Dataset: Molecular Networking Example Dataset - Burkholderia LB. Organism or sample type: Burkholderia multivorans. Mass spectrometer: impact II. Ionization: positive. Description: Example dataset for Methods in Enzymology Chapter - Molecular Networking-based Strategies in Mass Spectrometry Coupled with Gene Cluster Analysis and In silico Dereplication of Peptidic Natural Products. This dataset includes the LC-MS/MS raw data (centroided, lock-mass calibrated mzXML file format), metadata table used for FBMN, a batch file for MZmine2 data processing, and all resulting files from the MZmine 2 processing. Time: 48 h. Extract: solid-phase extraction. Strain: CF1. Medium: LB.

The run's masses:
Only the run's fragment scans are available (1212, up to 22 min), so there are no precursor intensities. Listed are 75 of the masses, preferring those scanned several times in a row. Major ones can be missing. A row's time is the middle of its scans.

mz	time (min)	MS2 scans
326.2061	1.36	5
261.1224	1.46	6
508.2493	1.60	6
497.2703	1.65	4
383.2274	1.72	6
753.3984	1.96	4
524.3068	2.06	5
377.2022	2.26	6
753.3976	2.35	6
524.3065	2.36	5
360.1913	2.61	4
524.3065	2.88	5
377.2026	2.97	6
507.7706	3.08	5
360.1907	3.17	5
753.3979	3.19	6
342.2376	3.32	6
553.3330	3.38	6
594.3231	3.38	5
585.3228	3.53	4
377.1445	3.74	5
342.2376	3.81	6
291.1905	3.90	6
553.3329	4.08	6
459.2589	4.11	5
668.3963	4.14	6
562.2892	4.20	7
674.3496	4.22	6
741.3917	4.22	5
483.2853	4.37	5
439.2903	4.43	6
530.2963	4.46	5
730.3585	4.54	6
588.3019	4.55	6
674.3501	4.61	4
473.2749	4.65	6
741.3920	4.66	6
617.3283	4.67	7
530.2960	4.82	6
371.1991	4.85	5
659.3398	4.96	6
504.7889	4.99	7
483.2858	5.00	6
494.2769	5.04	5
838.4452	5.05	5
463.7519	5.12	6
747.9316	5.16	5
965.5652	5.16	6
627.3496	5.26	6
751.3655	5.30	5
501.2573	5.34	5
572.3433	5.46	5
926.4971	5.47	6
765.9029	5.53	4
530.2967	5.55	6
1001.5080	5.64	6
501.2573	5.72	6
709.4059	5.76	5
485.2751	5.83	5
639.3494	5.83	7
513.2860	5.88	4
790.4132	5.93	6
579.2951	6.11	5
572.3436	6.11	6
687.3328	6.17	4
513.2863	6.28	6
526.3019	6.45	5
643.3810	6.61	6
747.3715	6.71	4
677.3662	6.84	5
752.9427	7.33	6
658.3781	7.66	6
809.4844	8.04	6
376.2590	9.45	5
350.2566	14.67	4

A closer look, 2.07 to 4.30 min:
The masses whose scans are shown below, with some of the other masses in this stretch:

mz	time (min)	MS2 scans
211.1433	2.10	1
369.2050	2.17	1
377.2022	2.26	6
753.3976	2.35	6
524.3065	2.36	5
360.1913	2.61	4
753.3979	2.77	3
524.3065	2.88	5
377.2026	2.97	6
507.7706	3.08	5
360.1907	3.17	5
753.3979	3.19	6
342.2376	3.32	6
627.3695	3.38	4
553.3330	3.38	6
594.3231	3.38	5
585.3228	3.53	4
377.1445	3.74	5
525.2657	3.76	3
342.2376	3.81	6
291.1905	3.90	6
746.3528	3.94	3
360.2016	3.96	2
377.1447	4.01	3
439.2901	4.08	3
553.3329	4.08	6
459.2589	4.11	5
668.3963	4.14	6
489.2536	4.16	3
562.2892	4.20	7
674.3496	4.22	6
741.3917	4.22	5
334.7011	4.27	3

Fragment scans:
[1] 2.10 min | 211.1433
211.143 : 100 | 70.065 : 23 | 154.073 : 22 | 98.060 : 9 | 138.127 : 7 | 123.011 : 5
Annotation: [M+H]+ of C11H18N2O2; probably Cyclo(proline-leucine), CC(C)CC1NC(=O)C2CCCN2C1=O or a near isomer. Confidence 0.83. Likely class: Carboxylic acids and derivatives.
Peak formulas, by exact mass:
211.143 C11H19N2O2+ precursor
138.127 C9H16N+ (C2H3NO2 lost)
98.060 C5H8NO+
70.065 C4H8N+
Candidates for C11H18N2O2 [M+H]+, with the chance of each:
Cyclo(proline-leucine), CC(C)CC1NC(=O)C2CCCN2C1=O, p=0.49
CCCCC1NC(=O)C2CCCN2C1=O, p=0.08
none of these, p=0.43

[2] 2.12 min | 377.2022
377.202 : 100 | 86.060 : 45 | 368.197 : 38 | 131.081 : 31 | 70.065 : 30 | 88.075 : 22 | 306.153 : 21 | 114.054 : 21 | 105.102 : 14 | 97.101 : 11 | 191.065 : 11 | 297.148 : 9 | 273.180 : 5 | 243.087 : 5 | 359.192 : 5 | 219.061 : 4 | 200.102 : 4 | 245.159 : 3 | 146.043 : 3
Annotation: Losses from the precursor: H2O to 359.192. Fragments with one fitting formula: 105.102 C4H13N2O+, 97.101 C7H13+, 88.075 C4H10NO+, 86.060 C4H8NO+, 70.065 C4H8N+. Commonly read as 70.065 (proline immonium), though other structures fit. No confident formula. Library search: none.

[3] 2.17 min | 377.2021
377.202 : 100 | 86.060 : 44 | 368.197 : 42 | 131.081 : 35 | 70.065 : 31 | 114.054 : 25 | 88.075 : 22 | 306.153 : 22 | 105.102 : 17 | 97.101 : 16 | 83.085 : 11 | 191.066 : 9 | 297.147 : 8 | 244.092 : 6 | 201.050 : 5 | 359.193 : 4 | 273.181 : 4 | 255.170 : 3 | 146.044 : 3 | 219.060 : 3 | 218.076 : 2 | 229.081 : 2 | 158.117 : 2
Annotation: Fragments with one fitting formula: 105.102 C4H13N2O+, 97.101 C7H13+, 88.075 C4H10NO+, 86.060 C4H8NO+, 83.085 C6H11+, 70.065 C4H8N+. Commonly read as 70.065 (proline immonium), though other structures fit. No confident formula. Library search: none.

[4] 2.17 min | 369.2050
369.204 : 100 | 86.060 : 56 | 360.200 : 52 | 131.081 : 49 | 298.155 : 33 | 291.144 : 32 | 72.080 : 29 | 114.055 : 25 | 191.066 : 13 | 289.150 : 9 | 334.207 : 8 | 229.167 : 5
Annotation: Fragments with one fitting formula: 86.060 C4H8NO+, 72.080 C4H10N+. No confident formula. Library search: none.

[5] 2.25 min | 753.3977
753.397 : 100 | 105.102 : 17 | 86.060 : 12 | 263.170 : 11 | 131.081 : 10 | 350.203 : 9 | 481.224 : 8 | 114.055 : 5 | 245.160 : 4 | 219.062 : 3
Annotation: Fragments with one fitting formula: 105.102 C4H13N2O+, 86.060 C4H8NO+. No confident formula. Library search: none.

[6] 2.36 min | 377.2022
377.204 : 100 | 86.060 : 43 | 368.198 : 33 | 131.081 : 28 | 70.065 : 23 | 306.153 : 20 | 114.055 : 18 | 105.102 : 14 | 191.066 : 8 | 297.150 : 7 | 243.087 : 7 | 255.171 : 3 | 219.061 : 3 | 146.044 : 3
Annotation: Fragments with one fitting formula: 105.102 C4H13N2O+, 86.060 C4H8NO+, 70.065 C4H8N+. Commonly read as 70.065 (proline immonium), though other structures fit. No confident formula. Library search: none.

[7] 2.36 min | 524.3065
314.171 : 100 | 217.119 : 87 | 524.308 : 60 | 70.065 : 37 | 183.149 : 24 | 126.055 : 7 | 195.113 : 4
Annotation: Ion C25H42N5O7+, likely [M+H]+ of C25H41N5O7; structure open. Confidence 0.97. Likely class: Polypeptides.
Peak formulas, by exact mass:
524.308 C25H42N5O7+ precursor
217.119 C9H17N2O4+
183.149 C10H19N2O+
126.055 C6H8NO2+
70.065 C4H8N+
Candidates for C25H41N5O7 [M+H]+, with the chance of each:
CCC(C)C(NC(=O)C1CCCN1)C(=O)N1CCCC1C(=O)N1CCCC1C(=O)NC(C(=O)O)C(C)O (in silico), p=0.16
CC(C)CC(NC(=O)C1CCCN1)C(=O)N1CCCC1C(=O)N1CCCC1C(=O)NC(C(=O)O)C(C)O (in silico), p=0.08
none of these, p=0.76

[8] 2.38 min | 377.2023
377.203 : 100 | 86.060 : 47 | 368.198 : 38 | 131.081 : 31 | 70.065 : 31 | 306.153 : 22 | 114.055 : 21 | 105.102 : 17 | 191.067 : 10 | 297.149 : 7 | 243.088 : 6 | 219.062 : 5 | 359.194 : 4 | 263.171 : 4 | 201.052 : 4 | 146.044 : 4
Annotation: Fragments with one fitting formula: 105.102 C4H13N2O+, 86.060 C4H8NO+, 70.065 C4H8N+. Commonly read as 70.065 (proline immonium), though other structures fit. No confident formula. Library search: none.

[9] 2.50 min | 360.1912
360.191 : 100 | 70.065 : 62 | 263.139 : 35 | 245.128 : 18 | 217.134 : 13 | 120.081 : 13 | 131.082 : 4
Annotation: Ion C19H26N3O4+, likely [M+H]+ of C19H25N3O4; structure open. Confidence 0.98. Likely class: Polypeptides.
Peak formulas, by exact mass:
360.191 C19H26N3O4+ precursor
263.139 C14H19N2O3+ (C5H7NO lost)
245.128 C14H17N2O2+
217.134 C13H17N2O+
131.082 C5H11N2O2+
120.081 C8H10N+
70.065 C4H8N+
Candidates for C19H25N3O4 [M+H]+, with the chance of each:
Pro-Pro-Phe, O=C(O)C(Cc1ccccc1)NC(=O)C1CCCN1C(=O)C1CCCN1, p=0.56
Pro-Phe-Pro, O=C(NC(Cc1ccccc1)C(=O)N1CCCC1C(=O)O)C1CCCN1, p=0.04
none of these, p=0.40

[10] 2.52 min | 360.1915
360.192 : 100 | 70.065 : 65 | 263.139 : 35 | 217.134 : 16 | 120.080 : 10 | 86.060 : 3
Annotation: Ion C19H26N3O4+, likely [M+H]+ of C19H25N3O4; structure open. Confidence 0.98.
Peak formulas, by exact mass:
360.192 C19H26N3O4+ precursor
263.139 C14H19N2O3+ (C5H7NO lost)
217.134 C13H17N2O+
120.080 C8H10N+
86.060 C4H8NO+
70.065 C4H8N+
Candidates for C19H25N3O4 [M+H]+, with the chance of each:
Pro-Pro-Phe, O=C(O)C(Cc1ccccc1)NC(=O)C1CCCN1C(=O)C1CCCN1, p=0.56
none of these, p=0.44

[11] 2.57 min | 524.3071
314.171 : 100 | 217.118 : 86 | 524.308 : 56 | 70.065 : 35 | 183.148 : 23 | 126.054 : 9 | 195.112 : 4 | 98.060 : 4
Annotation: Ion C25H42N5O7+, likely [M+H]+ of C25H41N5O7; structure open. Confidence 0.97. Likely class: Polypeptides.
Peak formulas, by exact mass:
524.308 C25H42N5O7+ precursor
217.118 C9H17N2O4+
195.112 C10H15N2O2+
183.148 C10H19N2O+
126.054 C6H8NO2+
70.065 C4H8N+
Candidates for C25H41N5O7 [M+H]+, with the chance of each:
CCC(C)C(NC(=O)C1CCCN1)C(=O)N1CCCC1C(=O)N1CCCC1C(=O)NC(C(=O)O)C(C)O (in silico), p=0.16
CC(C)CC(NC(=O)C1CCCN1)C(=O)N1CCCC1C(=O)N1CCCC1C(=O)NC(C(=O)O)C(C)O (in silico), p=0.08
none of these, p=0.76

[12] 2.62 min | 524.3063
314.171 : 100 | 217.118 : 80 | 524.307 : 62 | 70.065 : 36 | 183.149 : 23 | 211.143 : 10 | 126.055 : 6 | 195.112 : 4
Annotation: Ion C25H42N5O7+, likely [M+H]+ of C25H41N5O7; structure open. Confidence 0.98. Likely class: Polypeptides.
Peak formulas, by exact mass:
524.307 C25H42N5O7+ precursor
314.171 C14H24N3O5+
217.118 C9H17N2O4+
211.143 C11H19N2O2+
195.112 C10H15N2O2+
183.149 C10H19N2O+
126.055 C6H8NO2+
70.065 C4H8N+
Candidates for C25H41N5O7 [M+H]+, with the chance of each:
CCC(C)C(NC(=O)C1CCCN1)C(=O)N1CCCC1C(=O)N1CCCC1C(=O)NC(C(=O)O)C(C)O (in silico), p=0.16
CC(C)CC(NC(=O)C1CCCN1)C(=O)N1CCCC1C(=O)N1CCCC1C(=O)NC(C(=O)O)C(C)O (in silico), p=0.08
none of these, p=0.76

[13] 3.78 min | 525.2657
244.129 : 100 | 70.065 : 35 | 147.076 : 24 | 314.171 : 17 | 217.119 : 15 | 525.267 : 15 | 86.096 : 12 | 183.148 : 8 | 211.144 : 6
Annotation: Ion C23H37N6O8+, likely [M+H]+ of C23H36N6O8; structure open. Confidence 0.89. Likely class: Polypeptides.
Peak formulas, by exact mass:
525.267 C23H37N6O8+ precursor
244.129 C10H18N3O4+
211.144 C11H19N2O2+
183.148 C10H19N2O+
147.076 C5H11N2O3+
86.096 C5H12N+
70.065 C4H8N+
Candidates for C23H36N6O8 [M+H]+, with the chance of each:
CC(C)CC(NC(=O)CNC(=O)C1CCC(=O)N1)C(=O)N1CCCC1C(=O)NC(CCC(N)=O)C(=O)O (in silico), p=0.09
CCC(C)C(NC(=O)CNC(=O)C1CCC(=O)N1)C(=O)N1CCCC1C(=O)NC(CCC(N)=O)C(=O)O (in silico), p=0.04
none of these, p=0.87

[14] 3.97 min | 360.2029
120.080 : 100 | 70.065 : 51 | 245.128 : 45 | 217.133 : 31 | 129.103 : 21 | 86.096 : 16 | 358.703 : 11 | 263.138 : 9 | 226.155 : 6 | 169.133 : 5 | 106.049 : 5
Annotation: Fragments with one fitting formula: 106.049 C3H8NO3+, 86.096 C5H12N+, 70.065 C4H8N+. Commonly read as 86.096 (leucine or isoleucine immonium), 70.065 (proline immonium), though other structures fit. No confident formula. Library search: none.

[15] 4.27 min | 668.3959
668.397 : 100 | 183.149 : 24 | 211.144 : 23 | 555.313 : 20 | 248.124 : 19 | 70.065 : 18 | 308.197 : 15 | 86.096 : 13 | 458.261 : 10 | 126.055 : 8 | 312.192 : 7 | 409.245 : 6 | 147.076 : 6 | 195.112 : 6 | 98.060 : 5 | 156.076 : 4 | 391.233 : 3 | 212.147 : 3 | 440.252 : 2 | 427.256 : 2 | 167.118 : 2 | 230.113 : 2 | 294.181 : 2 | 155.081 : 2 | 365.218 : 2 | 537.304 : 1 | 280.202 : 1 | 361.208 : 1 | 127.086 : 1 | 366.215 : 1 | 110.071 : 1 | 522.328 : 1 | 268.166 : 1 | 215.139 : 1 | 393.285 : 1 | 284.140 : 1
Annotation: Tentatively CCC(C)C(N)C(=O)N1CCCC1C(=O)N1CCCC1C(=O)NC(CC(C)C)C(=O)NC(C(=O)NC(CCC(N)=O)C(=O)O)C(C)O or a related isomer (C31H53N7O9, [M+H]+). Confidence 0.52. Likely class: Polypeptides.
Peak formulas, by exact mass:
668.397 C31H54N7O9+ precursor
440.252 C20H34N5O6+
308.197 C16H26N3O3+
294.181 C15H24N3O3+
284.140 C16H18N3O2+
280.202 C15H26N3O2+
268.166 C13H22N3O3+
215.139 C10H19N2O3+
211.144 C11H19N2O2+
195.112 C10H15N2O2+
183.149 C10H19N2O+
167.118 C9H15N2O+
156.076 C6H10N3O2+
155.081 C7H11N2O2+
147.076 C5H11N2O3+
127.086 C6H11N2O+
126.055 C6H8NO2+
110.071 C5H8N3+
98.060 C5H8NO+
86.096 C5H12N+
70.065 C4H8N+
Candidates for C31H53N7O9 [M+H]+, with the chance of each:
CCC(C)C(N)C(=O)N1CCCC1C(=O)N1CCCC1C(=O)NC(CC(C)C)C(=O)NC(C(=O)NC(CCC(N)=O)C(=O)O)C(C)O, p=0.24
none of these, p=0.76

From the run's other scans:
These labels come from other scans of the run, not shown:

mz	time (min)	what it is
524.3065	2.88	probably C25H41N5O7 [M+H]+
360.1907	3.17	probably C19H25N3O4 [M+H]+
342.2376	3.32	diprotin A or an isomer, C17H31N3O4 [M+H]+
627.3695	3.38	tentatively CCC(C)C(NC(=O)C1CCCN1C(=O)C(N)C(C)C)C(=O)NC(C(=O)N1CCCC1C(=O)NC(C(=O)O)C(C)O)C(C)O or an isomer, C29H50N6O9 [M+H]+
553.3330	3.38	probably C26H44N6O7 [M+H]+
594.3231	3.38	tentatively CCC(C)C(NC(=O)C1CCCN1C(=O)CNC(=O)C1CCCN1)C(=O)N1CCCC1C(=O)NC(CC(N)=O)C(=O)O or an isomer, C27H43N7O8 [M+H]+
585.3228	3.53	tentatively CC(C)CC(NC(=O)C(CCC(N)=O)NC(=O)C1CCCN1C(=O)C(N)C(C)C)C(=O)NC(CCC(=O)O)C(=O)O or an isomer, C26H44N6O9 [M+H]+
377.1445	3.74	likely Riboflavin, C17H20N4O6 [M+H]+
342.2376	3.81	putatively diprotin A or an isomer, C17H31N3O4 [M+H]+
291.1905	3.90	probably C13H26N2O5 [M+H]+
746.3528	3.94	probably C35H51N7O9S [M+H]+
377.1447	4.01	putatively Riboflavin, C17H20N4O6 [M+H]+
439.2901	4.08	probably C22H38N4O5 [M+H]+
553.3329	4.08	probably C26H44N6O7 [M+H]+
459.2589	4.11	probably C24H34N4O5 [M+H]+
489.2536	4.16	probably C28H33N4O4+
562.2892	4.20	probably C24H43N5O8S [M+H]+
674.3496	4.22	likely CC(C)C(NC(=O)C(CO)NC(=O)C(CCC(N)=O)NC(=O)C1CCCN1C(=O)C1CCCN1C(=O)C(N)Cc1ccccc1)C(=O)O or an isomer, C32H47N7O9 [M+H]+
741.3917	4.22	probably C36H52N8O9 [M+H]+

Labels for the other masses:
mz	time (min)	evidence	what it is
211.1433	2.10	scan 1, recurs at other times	likely Cyclo(proline-leucine) or an isomer, C11H18N2O2 [M+H]+ (perhaps background, or a peak's tail)
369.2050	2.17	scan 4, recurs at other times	unknown (perhaps background, or a peak's tail)
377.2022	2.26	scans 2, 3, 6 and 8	unknown
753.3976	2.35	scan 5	unknown
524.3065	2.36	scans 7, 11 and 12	probably C25H41N5O7 [M+H]+
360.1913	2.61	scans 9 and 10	probably C19H25N3O4 [M+H]+
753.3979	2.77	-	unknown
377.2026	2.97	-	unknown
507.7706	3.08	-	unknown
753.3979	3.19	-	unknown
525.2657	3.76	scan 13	probably C23H36N6O8 [M+H]+
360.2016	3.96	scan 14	unknown
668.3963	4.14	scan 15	tentatively CCC(C)C(N)C(=O)N1CCCC1C(=O)N1CCCC1C(=O)NC(CC(C)C)C(=O)NC(C(=O)NC(CCC(N)=O)C(=O)O)C(C)O or an isomer, C31H53N7O9 [M+H]+
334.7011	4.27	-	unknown